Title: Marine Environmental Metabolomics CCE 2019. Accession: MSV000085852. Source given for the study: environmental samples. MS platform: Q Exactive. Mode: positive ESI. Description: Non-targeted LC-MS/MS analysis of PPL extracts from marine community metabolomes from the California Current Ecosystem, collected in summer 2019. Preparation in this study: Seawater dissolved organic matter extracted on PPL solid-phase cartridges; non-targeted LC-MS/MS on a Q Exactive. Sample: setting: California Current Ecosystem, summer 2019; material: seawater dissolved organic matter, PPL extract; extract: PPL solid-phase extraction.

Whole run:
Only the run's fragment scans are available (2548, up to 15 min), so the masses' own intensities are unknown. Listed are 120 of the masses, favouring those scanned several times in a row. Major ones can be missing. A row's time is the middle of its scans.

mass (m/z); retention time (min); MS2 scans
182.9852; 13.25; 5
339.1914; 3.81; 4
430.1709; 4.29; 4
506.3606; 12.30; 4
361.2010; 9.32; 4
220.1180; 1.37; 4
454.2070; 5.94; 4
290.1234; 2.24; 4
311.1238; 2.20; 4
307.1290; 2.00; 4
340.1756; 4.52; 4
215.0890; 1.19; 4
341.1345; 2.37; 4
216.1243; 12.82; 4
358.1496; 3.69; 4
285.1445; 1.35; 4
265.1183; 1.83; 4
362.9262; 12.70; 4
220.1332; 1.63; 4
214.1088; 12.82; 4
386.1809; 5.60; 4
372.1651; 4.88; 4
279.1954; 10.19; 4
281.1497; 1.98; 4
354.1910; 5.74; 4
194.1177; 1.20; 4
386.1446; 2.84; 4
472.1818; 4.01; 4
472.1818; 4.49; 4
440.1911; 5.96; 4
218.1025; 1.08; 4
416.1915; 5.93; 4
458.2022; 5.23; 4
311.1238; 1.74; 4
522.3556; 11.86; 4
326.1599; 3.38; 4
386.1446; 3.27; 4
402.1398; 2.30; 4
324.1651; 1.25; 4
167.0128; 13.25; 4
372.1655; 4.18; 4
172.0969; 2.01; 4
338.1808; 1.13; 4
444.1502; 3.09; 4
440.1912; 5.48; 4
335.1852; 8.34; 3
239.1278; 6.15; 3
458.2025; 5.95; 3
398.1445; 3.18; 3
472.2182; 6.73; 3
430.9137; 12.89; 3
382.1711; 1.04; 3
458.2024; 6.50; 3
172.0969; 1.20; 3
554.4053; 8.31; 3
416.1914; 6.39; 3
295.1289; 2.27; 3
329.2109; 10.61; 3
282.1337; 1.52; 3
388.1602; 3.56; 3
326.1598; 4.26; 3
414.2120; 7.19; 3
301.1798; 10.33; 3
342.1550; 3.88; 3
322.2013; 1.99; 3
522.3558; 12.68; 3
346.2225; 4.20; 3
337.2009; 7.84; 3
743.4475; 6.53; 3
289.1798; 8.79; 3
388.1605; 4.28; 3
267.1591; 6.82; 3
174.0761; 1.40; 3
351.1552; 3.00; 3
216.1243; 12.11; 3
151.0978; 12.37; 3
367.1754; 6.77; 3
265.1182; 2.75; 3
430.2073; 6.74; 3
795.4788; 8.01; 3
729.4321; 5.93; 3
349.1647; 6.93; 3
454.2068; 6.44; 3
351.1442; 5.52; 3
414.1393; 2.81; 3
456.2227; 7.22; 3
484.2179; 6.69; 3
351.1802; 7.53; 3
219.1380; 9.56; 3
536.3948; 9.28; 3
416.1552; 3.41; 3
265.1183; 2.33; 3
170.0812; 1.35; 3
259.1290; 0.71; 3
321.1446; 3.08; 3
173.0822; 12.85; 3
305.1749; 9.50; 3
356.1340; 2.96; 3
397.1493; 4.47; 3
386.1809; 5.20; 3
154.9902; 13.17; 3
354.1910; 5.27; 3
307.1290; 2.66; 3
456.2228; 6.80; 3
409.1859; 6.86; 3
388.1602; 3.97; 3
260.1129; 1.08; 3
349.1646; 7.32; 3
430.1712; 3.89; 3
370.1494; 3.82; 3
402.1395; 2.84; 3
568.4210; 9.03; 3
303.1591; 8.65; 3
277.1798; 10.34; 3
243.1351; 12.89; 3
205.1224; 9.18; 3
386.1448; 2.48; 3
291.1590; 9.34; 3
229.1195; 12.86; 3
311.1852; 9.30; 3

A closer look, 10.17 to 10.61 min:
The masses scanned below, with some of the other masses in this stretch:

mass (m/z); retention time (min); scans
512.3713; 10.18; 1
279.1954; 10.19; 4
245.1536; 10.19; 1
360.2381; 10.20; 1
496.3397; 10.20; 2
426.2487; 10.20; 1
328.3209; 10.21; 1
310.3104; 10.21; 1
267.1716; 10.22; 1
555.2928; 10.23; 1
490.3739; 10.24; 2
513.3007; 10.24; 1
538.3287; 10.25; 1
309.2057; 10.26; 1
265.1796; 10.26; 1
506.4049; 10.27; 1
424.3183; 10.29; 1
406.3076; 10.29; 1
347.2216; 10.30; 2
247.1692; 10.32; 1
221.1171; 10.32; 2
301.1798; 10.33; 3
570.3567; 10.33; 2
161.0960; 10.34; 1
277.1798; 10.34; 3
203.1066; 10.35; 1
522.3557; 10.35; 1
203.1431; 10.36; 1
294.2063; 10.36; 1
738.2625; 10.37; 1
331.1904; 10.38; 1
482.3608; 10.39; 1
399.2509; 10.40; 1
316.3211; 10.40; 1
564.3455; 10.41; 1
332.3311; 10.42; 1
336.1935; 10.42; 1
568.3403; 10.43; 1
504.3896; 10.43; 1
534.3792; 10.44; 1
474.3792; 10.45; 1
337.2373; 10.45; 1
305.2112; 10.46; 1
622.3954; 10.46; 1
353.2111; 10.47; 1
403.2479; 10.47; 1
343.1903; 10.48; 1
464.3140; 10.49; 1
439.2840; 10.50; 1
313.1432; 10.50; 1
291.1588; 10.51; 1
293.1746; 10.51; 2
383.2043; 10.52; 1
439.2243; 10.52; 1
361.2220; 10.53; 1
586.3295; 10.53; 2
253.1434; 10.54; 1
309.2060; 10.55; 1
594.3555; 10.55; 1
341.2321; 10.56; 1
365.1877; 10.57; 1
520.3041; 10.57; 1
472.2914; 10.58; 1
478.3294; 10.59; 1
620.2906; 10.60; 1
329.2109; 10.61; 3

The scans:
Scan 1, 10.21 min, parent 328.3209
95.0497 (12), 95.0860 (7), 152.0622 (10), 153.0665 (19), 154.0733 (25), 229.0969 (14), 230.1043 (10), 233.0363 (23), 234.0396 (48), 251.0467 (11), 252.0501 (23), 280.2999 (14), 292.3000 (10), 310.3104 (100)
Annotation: Likely formula C20H41NO2 ([M+H]+, ion C20H42NO2+).

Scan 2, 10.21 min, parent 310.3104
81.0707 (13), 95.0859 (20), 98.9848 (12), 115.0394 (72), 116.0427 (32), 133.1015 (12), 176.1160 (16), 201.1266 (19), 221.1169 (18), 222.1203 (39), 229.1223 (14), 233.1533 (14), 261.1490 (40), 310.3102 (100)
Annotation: Ion formula probably C20H40NO+. Some main peaks are unassigned, so the spectrum may be mixed.

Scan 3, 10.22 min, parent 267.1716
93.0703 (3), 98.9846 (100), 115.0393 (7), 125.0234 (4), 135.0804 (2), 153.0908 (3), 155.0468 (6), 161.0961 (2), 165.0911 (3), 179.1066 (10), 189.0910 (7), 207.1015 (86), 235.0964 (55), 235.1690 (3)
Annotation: Tentatively Tributyl phosphate, CCCCOP(=O)(OCCCC)OCCCC (C12H27O4P, [M+H]+). Some main peaks are unassigned, so the spectrum may be mixed.

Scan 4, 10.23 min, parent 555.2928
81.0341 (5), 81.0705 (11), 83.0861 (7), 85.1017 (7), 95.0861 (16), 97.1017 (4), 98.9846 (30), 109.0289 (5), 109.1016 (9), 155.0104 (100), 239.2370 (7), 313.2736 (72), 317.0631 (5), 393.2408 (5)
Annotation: Probably LPI 16:0, C25H49O12P, as [M+H-H2O]+. Confidence 0.82.
Peaks: 81.0341: C5H5O+ | 81.0705: C6H9+ | 83.0861: C6H11+ | 85.1017: C6H13+ | 95.0861: C7H11+ | 97.1017: C7H13+ | 98.9846: H4O4P+ | 109.0289: C6H5O2+ | 109.1016: C8H13+ | 155.0104: C3H8O5P+ | 239.2370: C16H31O+ | 393.2408: C19H38O6P+ (C6H10O5 lost)

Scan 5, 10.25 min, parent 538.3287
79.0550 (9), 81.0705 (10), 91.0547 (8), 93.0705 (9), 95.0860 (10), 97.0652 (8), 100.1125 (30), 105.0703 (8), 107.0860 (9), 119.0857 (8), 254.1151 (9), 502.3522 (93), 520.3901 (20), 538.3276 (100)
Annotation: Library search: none. Formula: undetermined. Neutral losses: HCl to 502.3522. Low-mass fragments fit 119.0857 C9H11+, 107.0860 C8H11+, 105.0703 C8H9+, 100.1125 C6H14N+, 97.0652 C6H9O+, 95.0860 C7H11+, 93.0705 C7H9+, 91.0547 C7H7+, 81.0705 C6H9+.

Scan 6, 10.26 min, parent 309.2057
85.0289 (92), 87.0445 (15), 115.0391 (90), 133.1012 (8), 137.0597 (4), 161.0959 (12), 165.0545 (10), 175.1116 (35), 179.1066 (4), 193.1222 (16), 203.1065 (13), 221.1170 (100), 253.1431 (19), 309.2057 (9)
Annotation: Likely formula C18H28O4 ([M+H]+, ion C18H29O4+). Confidence 0.84.
Peaks: 85.0289: C4H5O2+ | 87.0445: C4H7O2+ | 115.0391: C5H7O3+ (C13H22O lost) | 137.0597: C8H9O2+ (C10H20O2 lost) | 161.0959: C11H13O+ (C7H16O3 lost) | 165.0545: C9H9O3+ (C9H20O lost) | 175.1116: C12H15O+ (C6H14O3 lost) | 193.1222: C12H17O2+ (C6H12O2 lost) | 221.1170: C13H17O3+ (C5H12O lost) | 309.2057: C18H29O4+ precursor

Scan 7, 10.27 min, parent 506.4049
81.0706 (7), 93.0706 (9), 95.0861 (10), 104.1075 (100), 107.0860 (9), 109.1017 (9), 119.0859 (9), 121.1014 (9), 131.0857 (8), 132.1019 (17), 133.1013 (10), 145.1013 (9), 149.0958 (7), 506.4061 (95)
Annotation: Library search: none. Tentative formulas, best first: C27H56NO7+ 0.69. If C27H56NO7+: fragments: 149.0958 C10H13O+, 131.0857 C10H11+, 121.1014 C9H13+, 119.0859 C9H11+, 109.1017 C8H13+, 107.0860 C8H11+, 95.0861 C7H11+, 93.0706 C7H9+, 81.0706 C6H9+.

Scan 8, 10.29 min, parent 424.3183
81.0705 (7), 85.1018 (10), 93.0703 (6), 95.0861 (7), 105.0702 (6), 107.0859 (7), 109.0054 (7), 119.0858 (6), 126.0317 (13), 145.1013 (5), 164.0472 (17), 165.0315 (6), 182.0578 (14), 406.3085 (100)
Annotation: Likely formula C21H46NO5P ([M+H]+, ion C21H47NO5P+). Confidence 0.77.
Peaks: 81.0705: C6H9+ | 85.1018: C6H13+ | 93.0703: C7H9+ | 95.0861: C7H11+ | 105.0702: C8H9+ | 107.0859: C8H11+ | 109.0054: C2H6O3P+ | 119.0858: C9H11+ | 126.0317: C2H9NO3P+ | 164.0472: C5H11NO3P+ | 165.0315: C5H10O4P+ | 182.0578: C5H13NO4P+ | 406.3085: C21H45NO4P+ (H2O lost)
Possible structures for C21H46NO5P [M+H]+ (probability): CCCCCCCCCCCCCCCCOCC(O)COP(=O)(O)CCN (in silico), p=17% | not listed, p=83%

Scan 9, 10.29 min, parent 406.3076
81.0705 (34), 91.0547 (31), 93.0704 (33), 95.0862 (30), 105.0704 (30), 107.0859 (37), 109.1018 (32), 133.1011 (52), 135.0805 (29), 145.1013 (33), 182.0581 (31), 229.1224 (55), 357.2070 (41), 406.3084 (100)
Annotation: Comes out with scan 8, and the two masses fit one molecule, C21H46NO5P, as [M+H]+ there and [M+H-H2O]+ here. That would make the ion C21H45NO4P+.
Peaks: 81.0705: C6H9+ | 91.0547: C7H7+ | 93.0704: C7H9+ | 95.0862: C7H11+ | 105.0704: C8H9+ | 107.0859: C8H11+ | 109.1018: C8H13+ | 135.0805: C9H11O+ | 182.0581: C5H13NO4P+ | 406.3084: C21H45NO4P+ precursor

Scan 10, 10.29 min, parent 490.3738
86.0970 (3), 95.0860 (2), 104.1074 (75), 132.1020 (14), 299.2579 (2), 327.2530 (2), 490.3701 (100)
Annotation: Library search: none. Tentative formulas, best first: C26H52NO7+ 0.89. Low-mass fragments fit 132.1020 C6H14NO2+, 104.1074 C5H14NO+.

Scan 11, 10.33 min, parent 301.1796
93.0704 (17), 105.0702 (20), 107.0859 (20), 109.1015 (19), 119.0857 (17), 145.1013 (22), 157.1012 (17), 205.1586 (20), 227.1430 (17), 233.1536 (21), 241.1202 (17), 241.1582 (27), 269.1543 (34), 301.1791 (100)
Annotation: The ion is C19H25O3+. A better scan would help confirm this. Confidence 0.98.
Peaks: 93.0704: C7H9+ | 105.0702: C8H9+ (C11H16O3 lost) | 107.0859: C8H11+ (C11H14O3 lost) | 109.1015: C8H13+ (C11H12O3 lost) | 119.0857: C9H11+ (C10H14O3 lost) | 157.1012: C12H13+ (C7H12O3 lost) | 205.1586: C14H21O+ (C5H4O2 lost) | 227.1430: C16H19O+ (C3H6O2 lost) | 233.1536: C15H21O2+ (C4H4O lost) | 269.1543: C18H21O2+ (CH4O lost) | 301.1791: C19H25O3+ precursor

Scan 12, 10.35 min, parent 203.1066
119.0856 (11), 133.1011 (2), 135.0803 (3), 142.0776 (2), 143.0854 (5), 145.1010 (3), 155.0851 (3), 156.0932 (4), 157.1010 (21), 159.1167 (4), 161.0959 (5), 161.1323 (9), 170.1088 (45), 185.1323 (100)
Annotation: The ion is C13H15O2+.

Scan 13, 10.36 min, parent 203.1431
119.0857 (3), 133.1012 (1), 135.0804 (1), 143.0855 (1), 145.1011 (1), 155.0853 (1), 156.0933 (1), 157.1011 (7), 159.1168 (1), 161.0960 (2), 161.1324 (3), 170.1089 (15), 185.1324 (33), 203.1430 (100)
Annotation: Likely formula C14H18O ([M+H]+, ion C14H19O+). Confidence 0.72.
Peaks: 119.0857: C9H11+ (C5H8O lost) | 143.0855: C11H11+ (C3H8O lost) | 157.1011: C12H13+ (C2H6O lost) | 161.0960: C11H13O+ (C3H6 lost) | 161.1324: C12H17+ (C2H2O lost) | 170.1089: C13H14+• | 185.1324: C14H17+ (H2O lost) | 203.1430: C14H19O+ precursor

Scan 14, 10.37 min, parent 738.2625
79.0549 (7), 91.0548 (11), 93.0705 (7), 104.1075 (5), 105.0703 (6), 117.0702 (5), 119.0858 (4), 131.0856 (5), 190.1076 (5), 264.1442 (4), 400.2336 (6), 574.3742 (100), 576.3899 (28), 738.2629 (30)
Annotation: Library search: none. Formula: undetermined. Low-mass fragments fit 105.0703 C8H9+, 104.1075 C5H14NO+, 93.0705 C7H9+, 91.0548 C7H7+, 79.0549 C6H7+.

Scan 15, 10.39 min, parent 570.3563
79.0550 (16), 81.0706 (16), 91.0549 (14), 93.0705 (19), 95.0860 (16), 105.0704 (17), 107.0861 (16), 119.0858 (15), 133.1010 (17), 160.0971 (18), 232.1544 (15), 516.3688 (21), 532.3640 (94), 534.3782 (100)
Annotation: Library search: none. Formula: undetermined. Low-mass fragments fit 160.0971 C7H14NO3+, 119.0858 C9H11+, 107.0861 C8H11+, 105.0704 C8H9+, 95.0860 C7H11+, 93.0705 C7H9+, 91.0549 C7H7+.

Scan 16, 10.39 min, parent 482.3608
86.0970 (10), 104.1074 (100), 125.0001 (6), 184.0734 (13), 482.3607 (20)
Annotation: Probably LPC O-16:0, C24H52NO6P, as [M+H]+. Confidence 0.84.
Peaks: 86.0970: C5H12N+ | 104.1074: C5H14NO+ | 125.0001: C2H6O4P+ | 184.0734: C5H15NO4P+ | 482.3607: C24H53NO6P+ precursor

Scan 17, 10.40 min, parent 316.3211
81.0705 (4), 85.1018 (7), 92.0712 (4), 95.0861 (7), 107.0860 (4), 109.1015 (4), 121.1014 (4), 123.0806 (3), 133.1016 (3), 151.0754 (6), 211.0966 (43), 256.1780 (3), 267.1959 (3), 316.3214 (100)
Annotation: Ion formula probably C19H42NO2+. The call may need more than this one scan.

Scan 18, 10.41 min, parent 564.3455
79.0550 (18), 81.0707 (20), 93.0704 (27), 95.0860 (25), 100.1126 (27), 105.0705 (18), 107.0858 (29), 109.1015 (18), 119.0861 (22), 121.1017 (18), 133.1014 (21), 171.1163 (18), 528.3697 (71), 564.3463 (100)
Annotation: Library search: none. Formula: undetermined. Neutral losses: HCl to 528.3697. Low-mass fragments fit 121.1017 C9H13+, 119.0861 C9H11+, 109.1015 C8H13+, 107.0858 C8H11+, 105.0705 C8H9+, 100.1126 C6H14N+, 95.0860 C7H11+, 93.0704 C7H9+.

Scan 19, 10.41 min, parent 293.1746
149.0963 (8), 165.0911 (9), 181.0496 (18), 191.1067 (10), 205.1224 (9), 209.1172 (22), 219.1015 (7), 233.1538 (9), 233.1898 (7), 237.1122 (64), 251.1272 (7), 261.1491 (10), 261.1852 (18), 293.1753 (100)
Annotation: Likely formula C17H24O4 ([M+H]+, ion C17H25O4+). A better scan would help confirm this. Confidence 0.89.
Peaks: 149.0963: C10H13O+ (C7H12O3 lost) | 165.0911: C10H13O2+ (C7H12O2 lost) | 181.0496: C9H9O4+ (C8H16 lost) | 191.1067: C12H15O2+ (C5H10O2 lost) | 205.1224: C13H17O2+ (C4H8O2 lost) | 209.1172: C12H17O3+ (C5H8O lost) | 219.1015: C13H15O3+ (C4H10O lost) | 233.1538: C15H21O2+ (C2H4O2 lost) | 237.1122: C13H17O4+ (C4H8 lost) | 261.1491: C16H21O3+ (CH4O lost) | 293.1753: C17H25O4+ precursor
Possible structures for C17H24O4 [M+H]+ (probability): COC(=O)CCCC(=O)c1cc(C(C)C)c(OC)cc1C, p=9% | methyl 5-(4-ethoxy-2,3,6-trimethylphenyl)-5-oxopentanoate, CCOc1cc(C)c(C(=O)CCCC(=O)OC)c(C)c1C, p=5% | not listed, p=86%

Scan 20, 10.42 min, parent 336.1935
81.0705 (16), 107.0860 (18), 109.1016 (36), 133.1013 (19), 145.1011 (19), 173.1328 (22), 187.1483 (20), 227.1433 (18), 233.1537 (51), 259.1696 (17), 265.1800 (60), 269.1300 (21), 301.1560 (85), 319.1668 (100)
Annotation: Likely calcium adduct ion: CaC13H32N2O5+. Confidence 0.55.

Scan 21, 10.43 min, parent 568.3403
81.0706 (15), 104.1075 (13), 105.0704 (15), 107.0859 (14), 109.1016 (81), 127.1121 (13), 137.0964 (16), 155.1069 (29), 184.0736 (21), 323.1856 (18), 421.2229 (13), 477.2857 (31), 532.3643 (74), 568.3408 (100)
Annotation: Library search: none. Formula: undetermined. Neutral losses: HCl to 532.3643. Low-mass fragments fit 155.1069 C9H15O2+, 137.0964 C9H13O+, 127.1121 C8H15O+, 109.1016 C8H13+, 107.0859 C8H11+, 105.0704 C8H9+, 104.1075 C5H14NO+, 81.0706 C6H9+.

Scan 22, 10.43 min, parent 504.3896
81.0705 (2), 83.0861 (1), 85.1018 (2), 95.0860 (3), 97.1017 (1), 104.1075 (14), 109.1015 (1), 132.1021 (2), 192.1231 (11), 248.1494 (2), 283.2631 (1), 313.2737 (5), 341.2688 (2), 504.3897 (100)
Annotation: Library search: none. Formula: undetermined. Low-mass fragments fit 132.1021 C6H14NO2+, 109.1015 C8H13+, 104.1075 C5H14NO+, 97.1017 C7H13+, 95.0860 C7H11+, 85.1018 C6H13+, 83.0861 C6H11+, 81.0705 C6H9+.

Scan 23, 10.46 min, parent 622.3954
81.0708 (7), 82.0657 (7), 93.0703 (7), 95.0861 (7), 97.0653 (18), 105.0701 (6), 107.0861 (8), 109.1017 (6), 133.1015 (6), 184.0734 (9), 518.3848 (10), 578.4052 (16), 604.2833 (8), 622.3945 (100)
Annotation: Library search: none. Tentative formulas, best first: C34H56NO9+ 0.70. If C34H56NO9+: assigned product ions: 578.4052 C33H56NO7+, 518.3848 C31H52NO5+, 109.1017 C8H13+, 107.0861 C8H11+, 105.0701 C8H9+, 97.0653 C6H9O+, 95.0861 C7H11+, 93.0703 C7H9+, 81.0708 C6H9+.

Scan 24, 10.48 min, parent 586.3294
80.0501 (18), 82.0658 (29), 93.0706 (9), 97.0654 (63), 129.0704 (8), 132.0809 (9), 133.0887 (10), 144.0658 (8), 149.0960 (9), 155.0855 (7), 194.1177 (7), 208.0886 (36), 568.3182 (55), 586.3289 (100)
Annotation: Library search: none. Tentative formulas, best first: C35H44N3O5+ 0.08. Low-mass fragments fit 144.0658 C6H10NO3+, 132.0809 C9H10N+, 129.0704 C10H9+, 97.0654 C6H9O+, 93.0706 C7H9+, 82.0658 C5H8N+, 80.0501 C5H6N+.

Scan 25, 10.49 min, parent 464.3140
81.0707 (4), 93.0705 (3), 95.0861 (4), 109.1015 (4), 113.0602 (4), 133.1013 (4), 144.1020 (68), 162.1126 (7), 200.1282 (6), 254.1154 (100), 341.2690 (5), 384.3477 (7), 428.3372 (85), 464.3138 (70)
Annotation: Ion formula probably C23H47NO6P+. The call may need more than this one scan. Confidence 0.51.
Peaks: 113.0602: C6H9O2+ | 144.1020: C7H14NO2+ | 162.1126: C7H16NO3+ | 200.1282: C10H18NO3+ | 254.1154: C9H21NO5P+ | 384.3477: C23H46NO3+ (HPO3 lost) | 464.3138: C23H47NO6P+ precursor

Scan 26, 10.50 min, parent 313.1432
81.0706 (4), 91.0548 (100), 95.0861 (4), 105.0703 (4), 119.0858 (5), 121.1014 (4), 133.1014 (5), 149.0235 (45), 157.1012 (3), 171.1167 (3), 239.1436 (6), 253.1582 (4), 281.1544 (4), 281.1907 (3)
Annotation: Likely Benzyl butyl phthalate, CCCCOC(=O)c1ccccc1C(=O)OCc1ccccc1 or a close isomer (C19H20O4, [M+H]+). Confidence 0.88. Class: Benzene and substituted derivatives.
Peaks: 91.0548: C7H7+ | 119.0858: C9H11+ (C10H10O4 lost) | 149.0235: C8H5O3+ (C11H16O lost) | 239.1436: C17H19O+ (C2H2O3 lost)

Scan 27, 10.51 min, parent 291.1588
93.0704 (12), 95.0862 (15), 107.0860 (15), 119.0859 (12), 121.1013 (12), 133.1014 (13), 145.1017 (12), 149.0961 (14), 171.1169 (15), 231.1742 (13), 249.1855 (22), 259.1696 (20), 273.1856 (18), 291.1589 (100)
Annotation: Likely formula C17H22O4 ([M+H]+, ion C17H23O4+). A better scan would help confirm this. Confidence 0.80.
Peaks: 93.0704: C7H9+ (C10H14O4 lost) | 95.0862: C7H11+ (C10H12O4 lost) | 107.0860: C8H11+ (C9H12O4 lost) | 119.0859: C9H11+ (C8H12O4 lost) | 121.1013: C9H13+ (C8H10O4 lost) | 149.0961: C10H13O+ (C7H10O3 lost) | 171.1169: C13H15+ (C4H8O4 lost) | 291.1589: C17H23O4+ precursor

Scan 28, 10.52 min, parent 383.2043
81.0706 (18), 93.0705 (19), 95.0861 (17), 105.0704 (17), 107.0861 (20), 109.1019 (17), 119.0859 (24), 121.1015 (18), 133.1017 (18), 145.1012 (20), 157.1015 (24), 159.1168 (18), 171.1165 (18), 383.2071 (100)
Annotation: [M+Na]+ of C18H32O7; a weak lead is Tributyl citrate, CCCCOC(=O)CC(O)(CC(=O)OCCCC)C(=O)OCCCC or something close to it. Another ion of the same compound would help confirm this. Confidence 0.63.
Peaks: 81.0706: C6H9+ | 93.0705: C7H9+ | 95.0861: C7H11+ | 105.0704: C8H9+ | 107.0861: C8H11+ | 109.1019: C8H13+ | 119.0859: C9H11+ | 121.1015: C9H13+ | 157.1015: C12H13+ | 159.1168: C12H15+ | 171.1165: C13H15+ | 383.2071: C18H32NaO7+ precursor

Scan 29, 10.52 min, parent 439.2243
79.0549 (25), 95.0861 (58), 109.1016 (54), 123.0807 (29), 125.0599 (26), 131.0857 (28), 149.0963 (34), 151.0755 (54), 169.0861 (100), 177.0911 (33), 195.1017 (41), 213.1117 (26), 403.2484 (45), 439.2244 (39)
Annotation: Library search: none. Formula: undetermined. Neutral losses: HCl to 403.2484. Low-mass fragments fit 149.0963 C10H13O+, 131.0857 C10H11+, 125.0599 C7H9O2+, 123.0807 C8H11O+, 109.1016 C8H13+, 95.0861 C7H11+, 79.0549 C6H7+.

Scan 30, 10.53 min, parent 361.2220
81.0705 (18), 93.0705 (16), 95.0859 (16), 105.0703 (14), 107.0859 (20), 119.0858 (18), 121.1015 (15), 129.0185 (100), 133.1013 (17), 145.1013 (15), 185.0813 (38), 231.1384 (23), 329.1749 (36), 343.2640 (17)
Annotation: Comes out with scan 28, and together they fit one molecule, C18H32O7, as [M+Na]+ there and [M+H]+ here. The ion is then C18H33O7+.
Peaks: 81.0705: C6H9+ | 93.0705: C7H9+ | 95.0859: C7H11+ | 105.0703: C8H9+ | 107.0859: C8H11+ | 119.0858: C9H11+ | 121.1015: C9H13+ | 129.0185: C5H5O4+ | 185.0813: C9H13O4+ (C9H20O3 lost) | 231.1384: C15H19O2+

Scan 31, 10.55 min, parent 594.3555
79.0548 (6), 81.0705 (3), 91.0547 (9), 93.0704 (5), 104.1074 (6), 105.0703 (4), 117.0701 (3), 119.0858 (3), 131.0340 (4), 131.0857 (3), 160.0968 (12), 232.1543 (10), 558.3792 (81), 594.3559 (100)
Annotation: Ion formula probably C34H53KNO5+. Another ion of the same compound would help confirm this.

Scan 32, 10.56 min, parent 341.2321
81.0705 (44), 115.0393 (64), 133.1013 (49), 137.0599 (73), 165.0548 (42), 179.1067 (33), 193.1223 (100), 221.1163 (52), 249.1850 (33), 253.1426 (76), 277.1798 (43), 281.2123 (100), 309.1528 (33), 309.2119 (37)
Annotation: Likely formula C19H32O5 ([M+H]+, ion C19H33O5+). Confidence 0.78.
Peaks: 81.0705: C6H9+ | 115.0393: C5H7O3+ | 137.0599: C8H9O2+ | 165.0548: C9H9O3+ | 179.1067: C11H15O2+ (C8H18O3 lost) | 193.1223: C12H17O2+ (C7H16O3 lost) | 249.1850: C16H25O2+ (C3H8O3 lost) | 277.1798: C17H25O3+ | 281.2123: C17H29O3+ (C2H4O2 lost)

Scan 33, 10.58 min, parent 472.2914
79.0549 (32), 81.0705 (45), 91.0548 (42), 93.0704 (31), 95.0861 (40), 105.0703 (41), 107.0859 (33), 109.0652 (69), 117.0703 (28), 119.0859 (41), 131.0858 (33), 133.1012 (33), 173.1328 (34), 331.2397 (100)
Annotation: Ion formula probably C24H42NO8+. Another ion of the same compound would help confirm this. Confidence 0.58.
Peaks: 79.0549: C6H7+ | 81.0705: C6H9+ | 91.0548: C7H7+ | 93.0704: C7H9+ | 95.0861: C7H11+ | 105.0703: C8H9+ | 107.0859: C8H11+ | 109.0652: C7H9O+ | 117.0703: C9H9+ | 119.0859: C9H11+ | 131.0858: C10H11+ | 173.1328: C13H17+

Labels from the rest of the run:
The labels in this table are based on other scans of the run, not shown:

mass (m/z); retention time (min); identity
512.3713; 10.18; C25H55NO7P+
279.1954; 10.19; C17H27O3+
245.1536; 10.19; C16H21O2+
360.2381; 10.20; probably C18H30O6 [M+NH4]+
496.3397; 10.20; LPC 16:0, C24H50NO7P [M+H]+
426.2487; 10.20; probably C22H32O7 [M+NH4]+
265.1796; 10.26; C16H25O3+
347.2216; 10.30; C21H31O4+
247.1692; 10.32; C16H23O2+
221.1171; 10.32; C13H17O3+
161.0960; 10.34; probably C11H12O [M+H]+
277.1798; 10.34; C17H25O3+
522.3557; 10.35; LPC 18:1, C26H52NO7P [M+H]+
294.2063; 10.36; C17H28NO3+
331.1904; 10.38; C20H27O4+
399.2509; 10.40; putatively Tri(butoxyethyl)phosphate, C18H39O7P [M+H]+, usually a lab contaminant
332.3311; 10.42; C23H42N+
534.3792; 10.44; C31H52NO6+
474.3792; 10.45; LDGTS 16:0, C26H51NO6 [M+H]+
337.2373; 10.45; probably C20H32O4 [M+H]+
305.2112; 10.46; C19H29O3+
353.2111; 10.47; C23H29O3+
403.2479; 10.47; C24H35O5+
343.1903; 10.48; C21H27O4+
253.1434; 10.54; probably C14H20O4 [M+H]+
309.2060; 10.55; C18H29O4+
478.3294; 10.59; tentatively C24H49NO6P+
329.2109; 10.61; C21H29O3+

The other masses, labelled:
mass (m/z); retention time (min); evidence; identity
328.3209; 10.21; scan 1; probably C20H41NO2 [M+H]+
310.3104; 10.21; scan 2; tentatively C20H40NO+ (the spectrum may be mixed)
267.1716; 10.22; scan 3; tentatively Tributyl phosphate, C12H27O4P [M+H]+ (the spectrum may be mixed), usually a lab contaminant
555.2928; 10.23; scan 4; likely LPI 16:0, C25H49O12P [M+H-H2O]+
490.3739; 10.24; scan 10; unassigned
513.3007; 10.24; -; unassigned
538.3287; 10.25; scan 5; unassigned
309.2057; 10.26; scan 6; probably C18H28O4 [M+H]+
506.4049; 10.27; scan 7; unassigned
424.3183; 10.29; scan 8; probably C21H46NO5P [M+H]+
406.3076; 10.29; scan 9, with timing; probably [M+H-H2O]+ of the molecule that gives 424.3183 (C21H46NO5P)
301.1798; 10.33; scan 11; probably C19H25O3+
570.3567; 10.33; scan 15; unassigned
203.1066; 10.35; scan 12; probably C13H15O2+
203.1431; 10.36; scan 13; probably C14H18O [M+H]+
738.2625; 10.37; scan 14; unassigned
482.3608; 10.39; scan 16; likely LPC O-16:0, C24H52NO6P [M+H]+
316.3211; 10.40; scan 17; tentatively C19H42NO2+
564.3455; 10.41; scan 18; unassigned
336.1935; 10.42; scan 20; probably a calcium adduct ion
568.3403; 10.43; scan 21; unassigned
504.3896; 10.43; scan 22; unassigned
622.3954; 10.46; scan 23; unassigned
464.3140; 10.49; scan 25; tentatively C23H47NO6P+
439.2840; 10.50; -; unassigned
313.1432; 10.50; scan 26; likely Benzyl butyl phthalate or an isomer, C19H20O4 [M+H]+, usually a lab contaminant
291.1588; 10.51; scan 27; probably C17H22O4 [M+H]+
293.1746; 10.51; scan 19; probably C17H24O4 [M+H]+
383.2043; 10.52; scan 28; tentatively Tributyl citrate or an isomer, C18H32O7 [M+Na]+, usually a lab contaminant
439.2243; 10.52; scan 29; unassigned
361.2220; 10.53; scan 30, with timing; probably [M+H]+ of the molecule that gives 383.2043 (tentatively Tributyl citrate or an isomer), usually a lab contaminant
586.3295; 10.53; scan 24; unassigned
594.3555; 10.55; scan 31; tentatively C34H53KNO5+
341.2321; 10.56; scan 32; probably C19H32O5 [M+H]+
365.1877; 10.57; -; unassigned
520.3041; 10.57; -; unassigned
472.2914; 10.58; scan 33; tentatively C24H42NO8+
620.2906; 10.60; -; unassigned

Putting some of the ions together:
- At 10.29 min, 2 masses probably come from one molecule, C21H46NO5P: 424.3183 [M+H]+ and 406.3076 [M+H-H2O]+.
- At 10.52 min, 2 masses probably come from one molecule, tentatively Tributyl citrate or an isomer (C18H32O7), usually a lab contaminant: 383.2043 [M+Na]+ and 361.2220 [M+H]+.